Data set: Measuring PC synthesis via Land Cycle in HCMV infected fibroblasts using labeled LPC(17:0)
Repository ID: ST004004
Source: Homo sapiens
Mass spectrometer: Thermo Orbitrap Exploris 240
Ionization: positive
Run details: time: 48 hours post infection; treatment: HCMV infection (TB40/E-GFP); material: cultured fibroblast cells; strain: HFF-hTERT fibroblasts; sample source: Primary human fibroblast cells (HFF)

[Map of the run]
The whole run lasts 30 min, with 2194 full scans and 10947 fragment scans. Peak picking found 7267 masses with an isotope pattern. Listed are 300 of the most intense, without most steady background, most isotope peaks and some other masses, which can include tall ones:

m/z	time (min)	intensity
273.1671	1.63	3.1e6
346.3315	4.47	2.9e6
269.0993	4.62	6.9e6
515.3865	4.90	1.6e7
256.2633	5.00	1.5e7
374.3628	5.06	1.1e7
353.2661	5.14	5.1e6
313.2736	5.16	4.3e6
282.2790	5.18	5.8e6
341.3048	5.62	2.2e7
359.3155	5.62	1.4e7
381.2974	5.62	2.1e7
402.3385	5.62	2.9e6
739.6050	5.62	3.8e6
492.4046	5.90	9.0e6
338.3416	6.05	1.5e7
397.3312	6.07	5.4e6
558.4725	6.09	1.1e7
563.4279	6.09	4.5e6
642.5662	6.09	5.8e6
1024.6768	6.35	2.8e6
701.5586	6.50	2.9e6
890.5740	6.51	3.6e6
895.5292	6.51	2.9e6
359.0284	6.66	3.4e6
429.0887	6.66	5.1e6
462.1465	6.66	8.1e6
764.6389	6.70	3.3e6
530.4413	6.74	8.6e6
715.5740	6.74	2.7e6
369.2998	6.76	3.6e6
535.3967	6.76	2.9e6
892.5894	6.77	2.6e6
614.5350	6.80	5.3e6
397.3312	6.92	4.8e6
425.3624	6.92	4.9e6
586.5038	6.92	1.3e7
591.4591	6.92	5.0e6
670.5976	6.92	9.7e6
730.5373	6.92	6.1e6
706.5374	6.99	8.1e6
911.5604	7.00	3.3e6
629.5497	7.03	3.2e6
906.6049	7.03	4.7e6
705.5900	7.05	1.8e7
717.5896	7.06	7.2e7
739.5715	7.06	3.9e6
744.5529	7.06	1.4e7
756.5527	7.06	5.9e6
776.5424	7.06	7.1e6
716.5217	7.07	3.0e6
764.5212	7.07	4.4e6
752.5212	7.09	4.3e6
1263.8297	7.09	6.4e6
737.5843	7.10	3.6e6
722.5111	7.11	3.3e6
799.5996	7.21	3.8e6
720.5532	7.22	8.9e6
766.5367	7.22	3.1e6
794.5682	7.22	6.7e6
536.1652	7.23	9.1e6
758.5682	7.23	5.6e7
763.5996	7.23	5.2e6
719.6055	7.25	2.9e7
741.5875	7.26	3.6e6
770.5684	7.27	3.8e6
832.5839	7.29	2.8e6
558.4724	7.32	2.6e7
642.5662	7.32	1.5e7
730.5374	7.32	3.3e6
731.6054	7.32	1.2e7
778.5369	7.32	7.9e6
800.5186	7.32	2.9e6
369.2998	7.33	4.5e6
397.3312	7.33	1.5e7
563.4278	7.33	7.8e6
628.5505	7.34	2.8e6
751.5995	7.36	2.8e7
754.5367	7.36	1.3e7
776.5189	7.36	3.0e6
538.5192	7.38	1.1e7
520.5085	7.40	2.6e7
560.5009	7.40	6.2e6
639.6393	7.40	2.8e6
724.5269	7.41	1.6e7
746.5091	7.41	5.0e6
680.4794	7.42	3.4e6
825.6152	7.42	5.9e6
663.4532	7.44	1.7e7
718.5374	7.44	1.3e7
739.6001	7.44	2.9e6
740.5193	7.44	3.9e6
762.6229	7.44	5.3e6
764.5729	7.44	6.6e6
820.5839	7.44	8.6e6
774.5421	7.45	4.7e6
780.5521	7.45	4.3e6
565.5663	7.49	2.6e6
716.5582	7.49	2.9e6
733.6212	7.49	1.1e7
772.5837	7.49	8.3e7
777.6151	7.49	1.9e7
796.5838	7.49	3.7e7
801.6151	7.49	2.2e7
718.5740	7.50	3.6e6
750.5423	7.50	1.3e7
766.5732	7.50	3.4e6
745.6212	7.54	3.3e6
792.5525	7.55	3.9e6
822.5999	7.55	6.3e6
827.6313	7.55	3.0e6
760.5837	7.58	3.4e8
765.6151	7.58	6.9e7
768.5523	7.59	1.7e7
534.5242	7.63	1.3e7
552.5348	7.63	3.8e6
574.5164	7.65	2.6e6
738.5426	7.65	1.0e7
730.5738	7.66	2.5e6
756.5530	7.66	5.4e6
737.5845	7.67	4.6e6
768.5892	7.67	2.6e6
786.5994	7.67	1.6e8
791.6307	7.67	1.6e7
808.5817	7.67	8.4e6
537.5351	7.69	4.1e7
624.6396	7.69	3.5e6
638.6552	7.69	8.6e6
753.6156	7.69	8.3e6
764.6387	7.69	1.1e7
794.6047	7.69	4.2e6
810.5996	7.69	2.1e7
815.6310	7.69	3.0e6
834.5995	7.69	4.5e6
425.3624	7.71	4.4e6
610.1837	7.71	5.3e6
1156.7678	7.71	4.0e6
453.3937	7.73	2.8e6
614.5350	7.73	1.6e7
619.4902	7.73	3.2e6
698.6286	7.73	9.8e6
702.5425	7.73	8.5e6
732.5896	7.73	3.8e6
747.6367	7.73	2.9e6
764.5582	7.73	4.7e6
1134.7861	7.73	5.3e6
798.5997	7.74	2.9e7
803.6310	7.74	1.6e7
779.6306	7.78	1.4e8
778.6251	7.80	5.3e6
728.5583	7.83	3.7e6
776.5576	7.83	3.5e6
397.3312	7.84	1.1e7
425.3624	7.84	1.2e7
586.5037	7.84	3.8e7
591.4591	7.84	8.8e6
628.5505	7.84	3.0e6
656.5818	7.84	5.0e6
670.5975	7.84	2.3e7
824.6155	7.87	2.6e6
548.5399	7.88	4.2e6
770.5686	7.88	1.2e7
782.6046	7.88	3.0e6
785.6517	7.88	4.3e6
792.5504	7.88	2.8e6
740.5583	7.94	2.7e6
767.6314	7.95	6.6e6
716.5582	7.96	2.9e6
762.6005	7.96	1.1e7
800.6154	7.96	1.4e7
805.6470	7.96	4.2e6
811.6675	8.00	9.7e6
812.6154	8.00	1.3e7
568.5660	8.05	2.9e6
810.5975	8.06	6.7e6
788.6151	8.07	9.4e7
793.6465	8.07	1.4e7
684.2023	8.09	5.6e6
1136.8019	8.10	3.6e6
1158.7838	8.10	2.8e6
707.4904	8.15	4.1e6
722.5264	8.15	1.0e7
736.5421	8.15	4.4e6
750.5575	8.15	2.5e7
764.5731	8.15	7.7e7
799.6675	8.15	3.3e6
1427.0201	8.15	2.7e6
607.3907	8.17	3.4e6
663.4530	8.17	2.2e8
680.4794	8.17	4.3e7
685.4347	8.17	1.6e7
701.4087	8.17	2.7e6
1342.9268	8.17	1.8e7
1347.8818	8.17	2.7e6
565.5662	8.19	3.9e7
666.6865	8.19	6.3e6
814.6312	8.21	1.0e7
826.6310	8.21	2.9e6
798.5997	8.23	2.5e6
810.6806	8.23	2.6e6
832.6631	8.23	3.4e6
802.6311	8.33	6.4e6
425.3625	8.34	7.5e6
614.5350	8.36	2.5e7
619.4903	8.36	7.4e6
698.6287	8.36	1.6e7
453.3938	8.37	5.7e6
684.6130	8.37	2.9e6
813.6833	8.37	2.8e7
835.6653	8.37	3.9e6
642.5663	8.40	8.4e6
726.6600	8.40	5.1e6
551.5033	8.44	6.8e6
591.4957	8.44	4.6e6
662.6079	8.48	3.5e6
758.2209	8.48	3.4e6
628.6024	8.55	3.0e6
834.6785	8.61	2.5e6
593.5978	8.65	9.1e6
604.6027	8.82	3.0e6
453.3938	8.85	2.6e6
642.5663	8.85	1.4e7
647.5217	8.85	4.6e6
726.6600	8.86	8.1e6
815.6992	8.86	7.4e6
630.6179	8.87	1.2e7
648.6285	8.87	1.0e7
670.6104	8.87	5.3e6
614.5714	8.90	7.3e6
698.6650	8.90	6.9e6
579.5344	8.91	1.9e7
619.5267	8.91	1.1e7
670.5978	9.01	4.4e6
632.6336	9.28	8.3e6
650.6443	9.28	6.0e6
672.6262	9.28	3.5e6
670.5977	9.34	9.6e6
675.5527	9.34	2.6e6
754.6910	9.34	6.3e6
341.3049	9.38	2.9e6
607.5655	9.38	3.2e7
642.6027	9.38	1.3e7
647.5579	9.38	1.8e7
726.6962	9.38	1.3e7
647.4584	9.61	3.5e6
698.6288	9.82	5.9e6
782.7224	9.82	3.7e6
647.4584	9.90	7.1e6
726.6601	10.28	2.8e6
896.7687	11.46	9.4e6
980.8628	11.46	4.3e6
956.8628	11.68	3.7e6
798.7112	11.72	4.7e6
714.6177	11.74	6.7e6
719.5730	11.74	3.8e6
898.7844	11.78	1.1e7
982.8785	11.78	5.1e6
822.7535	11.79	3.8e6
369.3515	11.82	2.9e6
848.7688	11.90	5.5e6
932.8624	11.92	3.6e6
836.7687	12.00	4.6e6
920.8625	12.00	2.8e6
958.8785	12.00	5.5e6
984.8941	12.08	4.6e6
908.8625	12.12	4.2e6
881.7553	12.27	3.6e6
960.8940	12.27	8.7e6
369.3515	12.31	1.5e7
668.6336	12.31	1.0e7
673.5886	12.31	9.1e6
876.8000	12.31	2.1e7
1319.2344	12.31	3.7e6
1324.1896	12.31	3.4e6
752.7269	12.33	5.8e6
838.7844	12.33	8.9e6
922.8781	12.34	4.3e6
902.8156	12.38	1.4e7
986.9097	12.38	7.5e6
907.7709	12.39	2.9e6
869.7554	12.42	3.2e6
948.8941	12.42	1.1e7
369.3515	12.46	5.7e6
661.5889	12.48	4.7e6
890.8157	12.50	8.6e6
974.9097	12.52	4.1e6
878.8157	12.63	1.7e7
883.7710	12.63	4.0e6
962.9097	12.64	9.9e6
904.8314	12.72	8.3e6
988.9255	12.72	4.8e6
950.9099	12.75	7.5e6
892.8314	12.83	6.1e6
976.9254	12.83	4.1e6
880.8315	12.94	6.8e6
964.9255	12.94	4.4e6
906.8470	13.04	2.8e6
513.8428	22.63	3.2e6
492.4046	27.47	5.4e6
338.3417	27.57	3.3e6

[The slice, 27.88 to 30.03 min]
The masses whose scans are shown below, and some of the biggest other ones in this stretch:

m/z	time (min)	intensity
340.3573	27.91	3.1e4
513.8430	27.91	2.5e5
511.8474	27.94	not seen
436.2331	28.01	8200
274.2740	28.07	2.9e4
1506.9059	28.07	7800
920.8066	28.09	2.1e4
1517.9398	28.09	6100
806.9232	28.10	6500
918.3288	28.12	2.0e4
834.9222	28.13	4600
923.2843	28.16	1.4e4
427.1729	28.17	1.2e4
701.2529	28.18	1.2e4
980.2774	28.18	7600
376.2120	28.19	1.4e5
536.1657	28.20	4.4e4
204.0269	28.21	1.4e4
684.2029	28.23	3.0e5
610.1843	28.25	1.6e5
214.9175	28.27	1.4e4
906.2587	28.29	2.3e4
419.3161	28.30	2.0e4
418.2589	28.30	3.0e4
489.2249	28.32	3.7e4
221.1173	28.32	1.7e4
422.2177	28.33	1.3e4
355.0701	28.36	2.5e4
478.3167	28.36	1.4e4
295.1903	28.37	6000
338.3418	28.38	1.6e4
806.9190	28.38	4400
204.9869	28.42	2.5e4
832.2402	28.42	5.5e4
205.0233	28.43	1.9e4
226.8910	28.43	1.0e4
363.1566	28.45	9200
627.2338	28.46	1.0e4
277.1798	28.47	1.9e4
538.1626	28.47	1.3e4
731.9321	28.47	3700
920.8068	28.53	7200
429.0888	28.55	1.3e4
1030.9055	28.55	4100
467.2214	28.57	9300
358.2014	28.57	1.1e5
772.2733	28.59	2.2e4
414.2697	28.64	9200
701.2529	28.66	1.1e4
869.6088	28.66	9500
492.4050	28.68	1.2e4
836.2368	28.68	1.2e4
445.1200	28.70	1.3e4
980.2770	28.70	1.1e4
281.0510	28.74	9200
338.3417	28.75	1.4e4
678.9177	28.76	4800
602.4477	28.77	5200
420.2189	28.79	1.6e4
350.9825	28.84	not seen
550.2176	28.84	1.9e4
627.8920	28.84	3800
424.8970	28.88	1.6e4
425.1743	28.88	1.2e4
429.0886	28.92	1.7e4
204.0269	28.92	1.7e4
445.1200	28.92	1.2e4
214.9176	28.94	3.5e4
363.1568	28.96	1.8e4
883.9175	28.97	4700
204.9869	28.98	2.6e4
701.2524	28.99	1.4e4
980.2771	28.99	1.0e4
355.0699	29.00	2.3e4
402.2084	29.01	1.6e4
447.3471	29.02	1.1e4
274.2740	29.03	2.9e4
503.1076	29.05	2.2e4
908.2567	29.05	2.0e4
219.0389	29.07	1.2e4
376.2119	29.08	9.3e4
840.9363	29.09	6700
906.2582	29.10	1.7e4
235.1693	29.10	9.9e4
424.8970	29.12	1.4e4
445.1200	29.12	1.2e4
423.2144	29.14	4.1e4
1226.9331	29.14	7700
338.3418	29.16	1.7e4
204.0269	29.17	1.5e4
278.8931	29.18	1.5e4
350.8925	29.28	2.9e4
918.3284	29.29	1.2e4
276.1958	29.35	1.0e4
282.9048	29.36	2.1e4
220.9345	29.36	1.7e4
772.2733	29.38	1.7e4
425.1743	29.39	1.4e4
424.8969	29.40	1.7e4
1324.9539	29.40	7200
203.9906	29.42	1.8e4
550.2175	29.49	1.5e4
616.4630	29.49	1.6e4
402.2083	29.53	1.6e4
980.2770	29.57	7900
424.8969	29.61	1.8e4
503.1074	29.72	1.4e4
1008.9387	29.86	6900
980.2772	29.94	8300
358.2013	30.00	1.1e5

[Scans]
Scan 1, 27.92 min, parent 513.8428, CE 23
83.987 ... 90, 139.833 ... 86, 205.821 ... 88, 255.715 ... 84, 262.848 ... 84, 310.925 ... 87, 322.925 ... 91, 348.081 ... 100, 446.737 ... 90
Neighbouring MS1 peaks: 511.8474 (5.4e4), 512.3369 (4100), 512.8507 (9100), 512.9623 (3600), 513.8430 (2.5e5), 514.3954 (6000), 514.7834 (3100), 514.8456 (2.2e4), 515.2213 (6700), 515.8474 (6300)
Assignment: Reads as inorganic or metal-containing ion. Estimated probability 0.65.

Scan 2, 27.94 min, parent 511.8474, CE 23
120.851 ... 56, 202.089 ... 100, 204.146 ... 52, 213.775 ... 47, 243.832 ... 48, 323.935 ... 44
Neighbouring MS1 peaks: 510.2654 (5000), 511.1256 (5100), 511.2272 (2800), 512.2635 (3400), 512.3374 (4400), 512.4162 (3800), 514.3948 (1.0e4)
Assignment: Reads as inorganic or metal-containing ion. Estimated probability 0.65.

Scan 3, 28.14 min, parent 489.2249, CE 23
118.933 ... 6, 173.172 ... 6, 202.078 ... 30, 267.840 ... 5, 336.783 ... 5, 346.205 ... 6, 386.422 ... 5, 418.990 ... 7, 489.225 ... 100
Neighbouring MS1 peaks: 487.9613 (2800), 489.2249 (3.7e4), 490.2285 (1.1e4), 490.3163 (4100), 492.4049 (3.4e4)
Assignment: Candidate ion formulas, none certain: C23H38O9P+ 0.08. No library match.

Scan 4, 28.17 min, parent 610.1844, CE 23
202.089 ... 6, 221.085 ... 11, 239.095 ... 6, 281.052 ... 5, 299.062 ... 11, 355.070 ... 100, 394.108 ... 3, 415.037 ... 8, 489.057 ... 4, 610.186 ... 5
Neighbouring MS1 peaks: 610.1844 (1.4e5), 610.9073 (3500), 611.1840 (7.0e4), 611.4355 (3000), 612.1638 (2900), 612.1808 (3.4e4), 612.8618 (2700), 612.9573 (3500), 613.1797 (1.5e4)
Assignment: Reads as siloxane background ion. Estimated probability 0.95.

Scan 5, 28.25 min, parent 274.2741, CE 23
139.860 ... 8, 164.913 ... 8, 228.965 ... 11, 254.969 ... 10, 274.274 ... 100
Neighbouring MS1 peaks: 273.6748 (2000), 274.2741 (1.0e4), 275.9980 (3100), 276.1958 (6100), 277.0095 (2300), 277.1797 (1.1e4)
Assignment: Best ion formula, uncertain: C16H36NO2+.

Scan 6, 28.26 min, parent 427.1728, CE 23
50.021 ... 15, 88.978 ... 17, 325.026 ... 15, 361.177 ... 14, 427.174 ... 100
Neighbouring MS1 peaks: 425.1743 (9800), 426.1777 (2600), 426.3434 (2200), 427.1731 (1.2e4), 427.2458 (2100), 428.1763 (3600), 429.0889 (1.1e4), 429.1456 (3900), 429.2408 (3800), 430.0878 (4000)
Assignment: Best ion formula, uncertain: C22H28NaO7+. This ion alone may not settle the call.

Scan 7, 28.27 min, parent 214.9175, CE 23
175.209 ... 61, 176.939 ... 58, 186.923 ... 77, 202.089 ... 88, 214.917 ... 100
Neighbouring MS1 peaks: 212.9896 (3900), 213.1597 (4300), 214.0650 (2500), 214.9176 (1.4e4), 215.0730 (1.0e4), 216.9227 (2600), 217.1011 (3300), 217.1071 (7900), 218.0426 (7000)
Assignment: Reads as inorganic or metal-containing ion. A better scan would help confirm this. Estimated probability 0.78.

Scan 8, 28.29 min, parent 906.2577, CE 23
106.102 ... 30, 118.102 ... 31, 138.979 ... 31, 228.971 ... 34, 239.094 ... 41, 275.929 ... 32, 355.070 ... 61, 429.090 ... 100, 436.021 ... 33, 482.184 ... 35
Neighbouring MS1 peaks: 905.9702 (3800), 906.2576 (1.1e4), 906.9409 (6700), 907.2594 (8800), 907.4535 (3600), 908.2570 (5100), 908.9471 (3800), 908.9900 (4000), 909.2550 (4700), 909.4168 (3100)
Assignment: Reads as siloxane background ion. A better scan would help confirm this. Estimated probability 0.93.

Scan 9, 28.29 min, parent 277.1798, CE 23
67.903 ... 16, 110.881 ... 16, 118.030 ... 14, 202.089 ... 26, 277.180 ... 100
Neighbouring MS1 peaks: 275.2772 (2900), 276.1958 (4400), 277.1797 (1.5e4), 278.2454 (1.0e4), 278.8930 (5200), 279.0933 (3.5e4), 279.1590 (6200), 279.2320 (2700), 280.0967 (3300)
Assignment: Best ion formula, uncertain: C17H25O3+. A better scan would help confirm this.

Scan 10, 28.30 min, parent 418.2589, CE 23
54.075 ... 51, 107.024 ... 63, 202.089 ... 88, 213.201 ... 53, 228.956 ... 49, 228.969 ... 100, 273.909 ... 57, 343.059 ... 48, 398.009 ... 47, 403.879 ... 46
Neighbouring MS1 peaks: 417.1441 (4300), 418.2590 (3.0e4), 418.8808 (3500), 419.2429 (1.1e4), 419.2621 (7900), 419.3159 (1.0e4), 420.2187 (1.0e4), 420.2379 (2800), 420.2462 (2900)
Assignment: Best ion formula, uncertain: C24H36NO5+. A better scan would help confirm this. Much of the strong signal is not assigned to this ion.

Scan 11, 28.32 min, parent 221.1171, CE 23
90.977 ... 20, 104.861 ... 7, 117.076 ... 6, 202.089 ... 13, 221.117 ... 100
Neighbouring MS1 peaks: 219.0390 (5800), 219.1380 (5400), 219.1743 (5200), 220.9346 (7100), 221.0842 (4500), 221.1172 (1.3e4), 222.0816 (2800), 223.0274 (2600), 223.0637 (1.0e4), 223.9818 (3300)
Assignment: Best ion formula, uncertain: C13H17O3+. May be an in-source fragment.

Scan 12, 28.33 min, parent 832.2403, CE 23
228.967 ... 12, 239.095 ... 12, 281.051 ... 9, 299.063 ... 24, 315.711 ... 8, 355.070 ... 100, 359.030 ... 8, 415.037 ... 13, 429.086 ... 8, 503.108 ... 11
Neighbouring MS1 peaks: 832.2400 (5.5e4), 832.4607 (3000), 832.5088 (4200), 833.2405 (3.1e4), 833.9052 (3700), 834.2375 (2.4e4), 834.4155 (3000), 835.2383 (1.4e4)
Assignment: Reads as siloxane background ion. Estimated probability 0.95.

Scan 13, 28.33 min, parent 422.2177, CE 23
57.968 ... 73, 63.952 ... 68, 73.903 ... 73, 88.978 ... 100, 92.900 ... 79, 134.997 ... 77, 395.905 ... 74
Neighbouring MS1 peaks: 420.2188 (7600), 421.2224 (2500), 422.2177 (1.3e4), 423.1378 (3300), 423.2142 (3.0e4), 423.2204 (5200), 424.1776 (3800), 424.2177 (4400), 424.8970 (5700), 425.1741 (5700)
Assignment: Best ion formula, uncertain: C22H32NO7+. A better scan would help confirm this. Much of the strong signal is not assigned to this ion.

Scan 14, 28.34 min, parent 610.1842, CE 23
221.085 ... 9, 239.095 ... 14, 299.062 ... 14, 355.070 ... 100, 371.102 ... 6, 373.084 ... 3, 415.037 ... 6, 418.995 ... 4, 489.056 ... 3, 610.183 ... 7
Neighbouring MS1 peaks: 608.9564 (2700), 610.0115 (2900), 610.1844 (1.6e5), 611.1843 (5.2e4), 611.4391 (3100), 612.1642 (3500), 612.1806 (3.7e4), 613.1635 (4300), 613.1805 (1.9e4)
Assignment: Reads as siloxane background ion. Estimated probability 0.95.

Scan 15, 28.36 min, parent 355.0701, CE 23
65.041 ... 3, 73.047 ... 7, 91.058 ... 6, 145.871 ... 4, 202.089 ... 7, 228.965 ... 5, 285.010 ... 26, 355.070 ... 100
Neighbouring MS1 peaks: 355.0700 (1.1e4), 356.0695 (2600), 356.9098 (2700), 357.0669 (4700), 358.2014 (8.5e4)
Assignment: Reads as siloxane background ion. Estimated probability 0.95.

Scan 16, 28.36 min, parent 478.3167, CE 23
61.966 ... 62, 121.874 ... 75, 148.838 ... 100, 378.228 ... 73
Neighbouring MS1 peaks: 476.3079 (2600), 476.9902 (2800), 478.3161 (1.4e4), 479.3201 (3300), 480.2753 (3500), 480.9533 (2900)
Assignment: Best ion formula, uncertain: C27H44NO6+. A better scan would help confirm this. Much of the strong signal is not assigned to this ion.

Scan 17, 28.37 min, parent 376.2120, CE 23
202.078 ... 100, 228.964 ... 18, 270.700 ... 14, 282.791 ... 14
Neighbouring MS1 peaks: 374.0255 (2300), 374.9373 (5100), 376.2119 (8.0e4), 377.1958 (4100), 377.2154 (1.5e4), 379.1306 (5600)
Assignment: Best ion formula, uncertain: C21H30NO5+. This ion alone may not settle the call. Estimated probability 0.54.
Fragment ions:
202.078 = C16H10+•

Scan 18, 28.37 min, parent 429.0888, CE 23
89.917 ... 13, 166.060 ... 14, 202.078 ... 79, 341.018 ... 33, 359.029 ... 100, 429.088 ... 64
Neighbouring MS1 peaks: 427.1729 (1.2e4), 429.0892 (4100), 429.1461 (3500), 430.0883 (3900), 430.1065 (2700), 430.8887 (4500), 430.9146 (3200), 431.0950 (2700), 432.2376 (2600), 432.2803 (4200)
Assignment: Reads as siloxane background ion. A better scan would help confirm this. Estimated probability 0.93.

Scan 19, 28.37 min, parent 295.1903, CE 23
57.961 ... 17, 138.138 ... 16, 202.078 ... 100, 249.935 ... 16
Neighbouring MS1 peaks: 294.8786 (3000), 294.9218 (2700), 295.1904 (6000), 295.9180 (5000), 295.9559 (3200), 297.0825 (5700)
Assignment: Best ion formula, uncertain: C17H27O4+. Much of the strong signal is not assigned to this ion.

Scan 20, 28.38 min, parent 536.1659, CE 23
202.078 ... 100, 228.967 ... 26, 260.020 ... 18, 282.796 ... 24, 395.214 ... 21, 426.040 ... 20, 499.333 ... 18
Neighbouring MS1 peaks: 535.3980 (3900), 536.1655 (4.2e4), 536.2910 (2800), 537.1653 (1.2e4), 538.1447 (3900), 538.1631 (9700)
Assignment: Reads as siloxane background ion. A better scan would help confirm this. Estimated probability 0.93.

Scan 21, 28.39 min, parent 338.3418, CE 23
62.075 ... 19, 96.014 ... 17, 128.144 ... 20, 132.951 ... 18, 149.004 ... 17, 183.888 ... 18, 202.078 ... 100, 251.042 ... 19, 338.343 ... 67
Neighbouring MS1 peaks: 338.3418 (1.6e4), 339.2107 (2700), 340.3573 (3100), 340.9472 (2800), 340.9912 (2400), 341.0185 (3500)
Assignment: The ion is C22H44NO+. A better scan would help confirm this. Much of the strong signal is not assigned to this ion.

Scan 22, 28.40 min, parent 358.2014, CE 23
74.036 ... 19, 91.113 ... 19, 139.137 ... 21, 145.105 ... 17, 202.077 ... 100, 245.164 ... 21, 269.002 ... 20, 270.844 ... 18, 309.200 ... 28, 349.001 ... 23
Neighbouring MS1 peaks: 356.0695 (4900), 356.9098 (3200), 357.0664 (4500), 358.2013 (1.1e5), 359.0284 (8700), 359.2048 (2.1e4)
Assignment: Best ion formula, uncertain: C21H28NO4+. A better scan would help confirm this. Much of the strong signal is not assigned to this ion.

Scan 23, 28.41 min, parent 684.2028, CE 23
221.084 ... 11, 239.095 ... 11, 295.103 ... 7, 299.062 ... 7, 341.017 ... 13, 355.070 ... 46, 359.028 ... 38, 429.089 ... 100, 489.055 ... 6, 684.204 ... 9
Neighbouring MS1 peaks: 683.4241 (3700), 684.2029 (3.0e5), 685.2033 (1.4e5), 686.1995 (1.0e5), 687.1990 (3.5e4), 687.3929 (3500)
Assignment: Reads as siloxane background ion. Estimated probability 0.95.

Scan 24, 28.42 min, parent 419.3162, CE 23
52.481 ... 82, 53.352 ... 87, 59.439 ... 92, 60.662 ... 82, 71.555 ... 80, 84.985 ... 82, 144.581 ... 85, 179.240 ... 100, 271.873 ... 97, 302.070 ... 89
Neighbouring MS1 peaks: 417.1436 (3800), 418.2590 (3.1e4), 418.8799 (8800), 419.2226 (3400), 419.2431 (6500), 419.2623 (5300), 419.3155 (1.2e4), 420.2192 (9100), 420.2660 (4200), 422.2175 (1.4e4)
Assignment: Best ion formula, uncertain: C26H43O4+. A better scan would help confirm this. Much of the strong signal is not assigned to this ion. The spectrum may be mixed.

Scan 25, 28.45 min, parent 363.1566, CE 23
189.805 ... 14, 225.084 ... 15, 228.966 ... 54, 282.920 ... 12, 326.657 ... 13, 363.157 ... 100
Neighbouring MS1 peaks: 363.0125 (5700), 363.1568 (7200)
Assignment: Best ion formula, uncertain: C21H24NaO4+. This ion alone may not settle the call.

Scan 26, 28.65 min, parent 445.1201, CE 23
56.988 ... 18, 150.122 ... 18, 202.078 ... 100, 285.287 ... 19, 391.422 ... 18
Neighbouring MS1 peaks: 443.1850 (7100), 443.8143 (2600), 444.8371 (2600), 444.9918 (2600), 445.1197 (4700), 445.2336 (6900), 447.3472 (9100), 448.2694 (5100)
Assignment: Reads as siloxane background ion. A better scan would help confirm this. Estimated probability 0.93. The spectrum may be mixed.

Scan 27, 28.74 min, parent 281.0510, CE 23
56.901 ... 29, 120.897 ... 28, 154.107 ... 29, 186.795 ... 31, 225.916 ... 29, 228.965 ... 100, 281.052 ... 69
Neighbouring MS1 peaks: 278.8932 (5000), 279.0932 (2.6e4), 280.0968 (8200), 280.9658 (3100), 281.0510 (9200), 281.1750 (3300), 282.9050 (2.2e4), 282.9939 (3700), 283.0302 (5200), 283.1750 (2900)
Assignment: Reads as inorganic or metal-containing ion. Estimated probability 0.65.

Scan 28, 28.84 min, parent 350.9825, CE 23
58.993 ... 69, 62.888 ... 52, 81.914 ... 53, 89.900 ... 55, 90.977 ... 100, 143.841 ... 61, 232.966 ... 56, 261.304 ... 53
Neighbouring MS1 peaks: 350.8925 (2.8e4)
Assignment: Reads as inorganic or metal-containing ion. Estimated probability 0.65.

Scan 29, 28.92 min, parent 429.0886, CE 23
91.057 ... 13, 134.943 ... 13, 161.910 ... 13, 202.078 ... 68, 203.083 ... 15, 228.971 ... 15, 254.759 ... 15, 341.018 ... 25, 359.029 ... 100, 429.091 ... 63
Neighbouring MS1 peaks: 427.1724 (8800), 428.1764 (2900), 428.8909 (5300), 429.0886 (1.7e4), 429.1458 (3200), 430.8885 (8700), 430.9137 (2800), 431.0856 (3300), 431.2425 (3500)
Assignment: Reads as siloxane background ion. Estimated probability 0.95.

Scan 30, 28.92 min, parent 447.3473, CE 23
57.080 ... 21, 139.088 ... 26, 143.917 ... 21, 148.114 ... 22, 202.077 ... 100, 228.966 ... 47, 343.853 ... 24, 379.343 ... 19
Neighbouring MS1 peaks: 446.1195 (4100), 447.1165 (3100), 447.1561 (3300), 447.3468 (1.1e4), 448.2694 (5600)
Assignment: Best ion formula, uncertain: C28H47O4+. A better scan would help confirm this. Much of the strong signal is not assigned to this ion.

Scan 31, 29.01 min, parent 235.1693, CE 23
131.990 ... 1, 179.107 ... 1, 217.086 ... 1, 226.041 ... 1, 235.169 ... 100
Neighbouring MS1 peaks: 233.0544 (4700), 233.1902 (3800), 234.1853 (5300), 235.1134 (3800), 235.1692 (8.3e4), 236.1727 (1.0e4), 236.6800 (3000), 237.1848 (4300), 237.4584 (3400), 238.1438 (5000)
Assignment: The ion is C15H23O2+.

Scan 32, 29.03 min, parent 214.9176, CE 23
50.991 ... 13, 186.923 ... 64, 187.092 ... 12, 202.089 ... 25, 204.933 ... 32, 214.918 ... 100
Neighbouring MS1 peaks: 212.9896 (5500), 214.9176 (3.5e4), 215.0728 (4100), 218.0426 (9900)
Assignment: Reads as inorganic or metal-containing ion. Estimated probability 0.80.

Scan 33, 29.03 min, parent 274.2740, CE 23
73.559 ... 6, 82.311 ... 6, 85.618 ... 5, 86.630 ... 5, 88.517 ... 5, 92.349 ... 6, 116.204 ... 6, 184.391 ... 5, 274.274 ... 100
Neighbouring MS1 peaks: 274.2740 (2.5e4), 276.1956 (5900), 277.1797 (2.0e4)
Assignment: Best ion formula, uncertain: C16H36NO2+. A better scan would help confirm this.

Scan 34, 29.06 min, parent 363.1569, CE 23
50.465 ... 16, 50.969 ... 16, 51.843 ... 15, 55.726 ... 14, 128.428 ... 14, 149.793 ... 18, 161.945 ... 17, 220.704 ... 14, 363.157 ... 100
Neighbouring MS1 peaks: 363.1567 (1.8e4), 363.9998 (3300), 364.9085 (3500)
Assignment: Best ion formula, uncertain: C21H24NaO4+. This ion alone may not settle the call. Much of the strong signal is not assigned to this ion.

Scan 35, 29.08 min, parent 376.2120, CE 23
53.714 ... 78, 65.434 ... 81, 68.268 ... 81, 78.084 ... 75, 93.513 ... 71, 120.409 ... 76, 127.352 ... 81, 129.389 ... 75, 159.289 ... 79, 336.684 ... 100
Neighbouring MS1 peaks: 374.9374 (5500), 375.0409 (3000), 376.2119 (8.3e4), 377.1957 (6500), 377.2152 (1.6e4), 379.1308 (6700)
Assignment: Best ion formula, uncertain: C21H30NO5+. A better scan would help confirm this. Much of the strong signal is not assigned to this ion.

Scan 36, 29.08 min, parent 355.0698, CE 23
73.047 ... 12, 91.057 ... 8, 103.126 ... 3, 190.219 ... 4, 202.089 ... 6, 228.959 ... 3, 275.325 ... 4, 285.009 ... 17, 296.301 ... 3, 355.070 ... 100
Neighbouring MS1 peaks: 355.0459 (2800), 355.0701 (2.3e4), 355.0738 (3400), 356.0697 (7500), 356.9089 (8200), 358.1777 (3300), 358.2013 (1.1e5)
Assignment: Reads as siloxane background ion. A better scan would help confirm this. Estimated probability 0.93.

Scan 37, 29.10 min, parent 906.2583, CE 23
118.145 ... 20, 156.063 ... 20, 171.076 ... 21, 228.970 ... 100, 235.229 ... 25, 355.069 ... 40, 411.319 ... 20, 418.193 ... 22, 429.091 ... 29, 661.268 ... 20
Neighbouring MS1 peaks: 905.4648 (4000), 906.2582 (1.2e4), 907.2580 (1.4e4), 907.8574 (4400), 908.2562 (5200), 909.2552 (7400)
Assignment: Reads as siloxane background ion. A better scan would help confirm this. Estimated probability 0.93.

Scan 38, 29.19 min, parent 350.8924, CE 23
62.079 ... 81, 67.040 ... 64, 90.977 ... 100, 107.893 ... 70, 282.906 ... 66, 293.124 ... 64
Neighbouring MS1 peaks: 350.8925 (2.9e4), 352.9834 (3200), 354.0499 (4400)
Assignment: Reads as inorganic or metal-containing ion. A better scan would help confirm this. Estimated probability 0.78.

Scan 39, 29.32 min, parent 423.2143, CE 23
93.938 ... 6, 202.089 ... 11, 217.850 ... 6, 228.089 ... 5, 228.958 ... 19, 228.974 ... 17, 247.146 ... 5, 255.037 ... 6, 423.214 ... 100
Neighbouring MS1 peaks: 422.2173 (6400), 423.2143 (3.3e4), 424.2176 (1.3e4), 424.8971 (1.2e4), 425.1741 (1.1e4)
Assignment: Best ion formula, uncertain: C24H32NaO5+. This ion alone may not settle the call.

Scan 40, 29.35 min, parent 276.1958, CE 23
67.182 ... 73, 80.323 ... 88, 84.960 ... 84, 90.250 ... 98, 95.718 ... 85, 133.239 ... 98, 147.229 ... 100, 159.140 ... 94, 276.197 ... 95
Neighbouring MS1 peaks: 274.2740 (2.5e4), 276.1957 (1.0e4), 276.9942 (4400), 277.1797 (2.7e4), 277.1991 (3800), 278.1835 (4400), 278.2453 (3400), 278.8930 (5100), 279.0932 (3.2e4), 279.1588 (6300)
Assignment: Best ion formula, uncertain: C17H26NO2+. A better scan would help confirm this. Much of the strong signal is not assigned to this ion.

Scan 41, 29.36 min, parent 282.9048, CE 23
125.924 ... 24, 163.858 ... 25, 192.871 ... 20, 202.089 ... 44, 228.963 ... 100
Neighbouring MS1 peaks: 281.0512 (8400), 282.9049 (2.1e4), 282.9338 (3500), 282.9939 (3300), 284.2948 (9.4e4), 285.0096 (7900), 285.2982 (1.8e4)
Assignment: Reads as inorganic or metal-containing ion. Estimated probability 0.65.

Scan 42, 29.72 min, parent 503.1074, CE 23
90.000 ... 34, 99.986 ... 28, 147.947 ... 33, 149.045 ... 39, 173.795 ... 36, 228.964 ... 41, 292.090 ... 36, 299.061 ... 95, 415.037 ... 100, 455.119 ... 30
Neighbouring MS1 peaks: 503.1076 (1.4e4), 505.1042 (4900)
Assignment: Reads as siloxane background ion. A better scan would help confirm this. Estimated probability 0.93.

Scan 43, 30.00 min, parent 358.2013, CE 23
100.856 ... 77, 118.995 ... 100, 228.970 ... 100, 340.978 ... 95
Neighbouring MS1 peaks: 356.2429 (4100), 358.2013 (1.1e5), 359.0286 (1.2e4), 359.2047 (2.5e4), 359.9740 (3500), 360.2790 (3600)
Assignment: The ion is C21H28NO4+. A better scan would help confirm this. Much of the strong signal is not assigned to this ion.

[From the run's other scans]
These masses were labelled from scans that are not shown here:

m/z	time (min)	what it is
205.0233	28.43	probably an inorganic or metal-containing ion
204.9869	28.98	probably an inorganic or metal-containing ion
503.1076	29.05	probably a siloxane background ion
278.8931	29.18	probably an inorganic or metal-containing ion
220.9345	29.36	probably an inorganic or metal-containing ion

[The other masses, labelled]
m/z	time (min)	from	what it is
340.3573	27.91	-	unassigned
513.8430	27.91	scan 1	probably an inorganic or metal-containing ion
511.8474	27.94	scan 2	probably an inorganic or metal-containing ion (not in the survey scan, so doubtful)
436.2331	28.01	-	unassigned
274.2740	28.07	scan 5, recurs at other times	tentatively C16H36NO2+ (perhaps background, or a peak's tail)
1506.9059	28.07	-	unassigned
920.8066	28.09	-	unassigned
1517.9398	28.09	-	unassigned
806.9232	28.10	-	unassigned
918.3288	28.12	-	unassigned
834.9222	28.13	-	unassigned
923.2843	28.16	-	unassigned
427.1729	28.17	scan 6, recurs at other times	tentatively C22H28NaO7+ (perhaps background, or a peak's tail)
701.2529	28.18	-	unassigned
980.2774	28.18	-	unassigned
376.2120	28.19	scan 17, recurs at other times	tentatively C21H30NO5+ (perhaps background, or a peak's tail)
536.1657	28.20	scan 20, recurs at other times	probably a siloxane background ion (perhaps background, or a peak's tail)
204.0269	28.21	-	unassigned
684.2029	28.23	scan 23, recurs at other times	probably a siloxane background ion (perhaps background, or a peak's tail)
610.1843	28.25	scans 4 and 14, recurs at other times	probably a siloxane background ion (perhaps background, or a peak's tail)
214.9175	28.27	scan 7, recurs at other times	probably an inorganic or metal-containing ion (perhaps background, or a peak's tail)
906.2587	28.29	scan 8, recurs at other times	probably a siloxane background ion (perhaps background, or a peak's tail)
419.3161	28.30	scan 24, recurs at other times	tentatively C26H43O4+ (the spectrum may be mixed) (perhaps background, or a peak's tail)
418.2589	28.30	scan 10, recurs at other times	tentatively C24H36NO5+ (the spectrum may be mixed) (perhaps background, or a peak's tail)
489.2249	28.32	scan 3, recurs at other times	unassigned (perhaps background, or a peak's tail)
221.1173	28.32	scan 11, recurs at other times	tentatively C13H17O3+ (perhaps background, or a peak's tail)
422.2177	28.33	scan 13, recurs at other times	tentatively C22H32NO7+ (the spectrum may be mixed) (perhaps background, or a peak's tail)
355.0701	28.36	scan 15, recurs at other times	probably a siloxane background ion (perhaps background, or a peak's tail)
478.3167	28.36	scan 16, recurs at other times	tentatively C27H44NO6+ (the spectrum may be mixed) (perhaps background, or a peak's tail)
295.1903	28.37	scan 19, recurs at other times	tentatively C17H27O4+ (the spectrum may be mixed) (perhaps background, or a peak's tail)
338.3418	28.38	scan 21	probably C22H44NO+ (the spectrum may be mixed)
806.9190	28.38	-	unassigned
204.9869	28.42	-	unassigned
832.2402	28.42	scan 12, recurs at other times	probably a siloxane background ion (perhaps background, or a peak's tail)
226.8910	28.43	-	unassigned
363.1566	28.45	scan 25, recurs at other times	tentatively C21H24NaO4+ (perhaps background, or a peak's tail)
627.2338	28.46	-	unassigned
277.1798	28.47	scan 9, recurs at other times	tentatively C17H25O3+ (perhaps background, or a peak's tail)
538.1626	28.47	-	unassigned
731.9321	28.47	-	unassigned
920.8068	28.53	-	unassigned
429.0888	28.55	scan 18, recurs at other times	probably a siloxane background ion (perhaps background, or a peak's tail)
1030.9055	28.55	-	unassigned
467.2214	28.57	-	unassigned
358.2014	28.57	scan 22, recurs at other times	tentatively C21H28NO4+ (the spectrum may be mixed) (perhaps background, or a peak's tail)
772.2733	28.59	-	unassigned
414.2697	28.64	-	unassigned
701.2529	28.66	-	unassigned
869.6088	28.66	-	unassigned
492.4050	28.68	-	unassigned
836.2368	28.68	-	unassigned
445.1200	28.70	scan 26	probably a siloxane background ion
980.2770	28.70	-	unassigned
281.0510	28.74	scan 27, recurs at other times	probably an inorganic or metal-containing ion (perhaps background, or a peak's tail)
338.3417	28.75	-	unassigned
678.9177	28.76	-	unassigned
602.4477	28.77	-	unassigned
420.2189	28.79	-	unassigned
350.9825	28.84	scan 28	probably an inorganic or metal-containing ion (not in the survey scan, so doubtful)
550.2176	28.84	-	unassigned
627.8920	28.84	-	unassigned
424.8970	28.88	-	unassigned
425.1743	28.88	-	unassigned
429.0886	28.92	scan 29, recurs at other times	probably a siloxane background ion (perhaps background, or a peak's tail)
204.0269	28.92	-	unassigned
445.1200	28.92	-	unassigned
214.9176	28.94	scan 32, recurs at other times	probably an inorganic or metal-containing ion (perhaps background, or a peak's tail)
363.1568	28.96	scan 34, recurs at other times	tentatively C21H24NaO4+ (the spectrum may be mixed) (perhaps background, or a peak's tail)
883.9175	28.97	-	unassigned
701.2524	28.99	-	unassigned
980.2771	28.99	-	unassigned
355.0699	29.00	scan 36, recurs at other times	probably a siloxane background ion (perhaps background, or a peak's tail)
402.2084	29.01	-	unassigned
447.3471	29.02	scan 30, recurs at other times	tentatively C28H47O4+ (the spectrum may be mixed) (perhaps background, or a peak's tail)
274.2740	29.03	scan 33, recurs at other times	tentatively C16H36NO2+ (perhaps background, or a peak's tail)
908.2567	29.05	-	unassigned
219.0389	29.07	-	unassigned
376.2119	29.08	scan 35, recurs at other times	tentatively C21H30NO5+ (the spectrum may be mixed) (perhaps background, or a peak's tail)
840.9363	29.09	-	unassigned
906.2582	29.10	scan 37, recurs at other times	probably a siloxane background ion (perhaps background, or a peak's tail)
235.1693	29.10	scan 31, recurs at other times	probably C15H23O2+ (perhaps background, or a peak's tail)
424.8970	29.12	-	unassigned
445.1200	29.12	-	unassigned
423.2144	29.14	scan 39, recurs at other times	tentatively C24H32NaO5+ (perhaps background, or a peak's tail)
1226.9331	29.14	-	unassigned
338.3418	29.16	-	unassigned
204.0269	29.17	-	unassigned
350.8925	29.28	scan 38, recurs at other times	probably an inorganic or metal-containing ion (perhaps background, or a peak's tail)
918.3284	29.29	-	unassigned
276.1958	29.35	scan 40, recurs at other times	tentatively C17H26NO2+ (the spectrum may be mixed) (perhaps background, or a peak's tail)
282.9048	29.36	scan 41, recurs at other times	probably an inorganic or metal-containing ion (perhaps background, or a peak's tail)
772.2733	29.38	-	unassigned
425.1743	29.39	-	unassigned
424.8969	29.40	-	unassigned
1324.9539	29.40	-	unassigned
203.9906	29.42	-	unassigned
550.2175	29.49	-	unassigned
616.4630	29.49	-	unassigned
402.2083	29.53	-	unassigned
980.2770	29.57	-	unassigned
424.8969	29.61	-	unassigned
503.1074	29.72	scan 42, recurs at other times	probably a siloxane background ion (perhaps background, or a peak's tail)
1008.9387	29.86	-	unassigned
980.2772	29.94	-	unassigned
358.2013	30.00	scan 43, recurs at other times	probably C21H28NO4+ (the spectrum may be mixed) (perhaps background, or a peak's tail)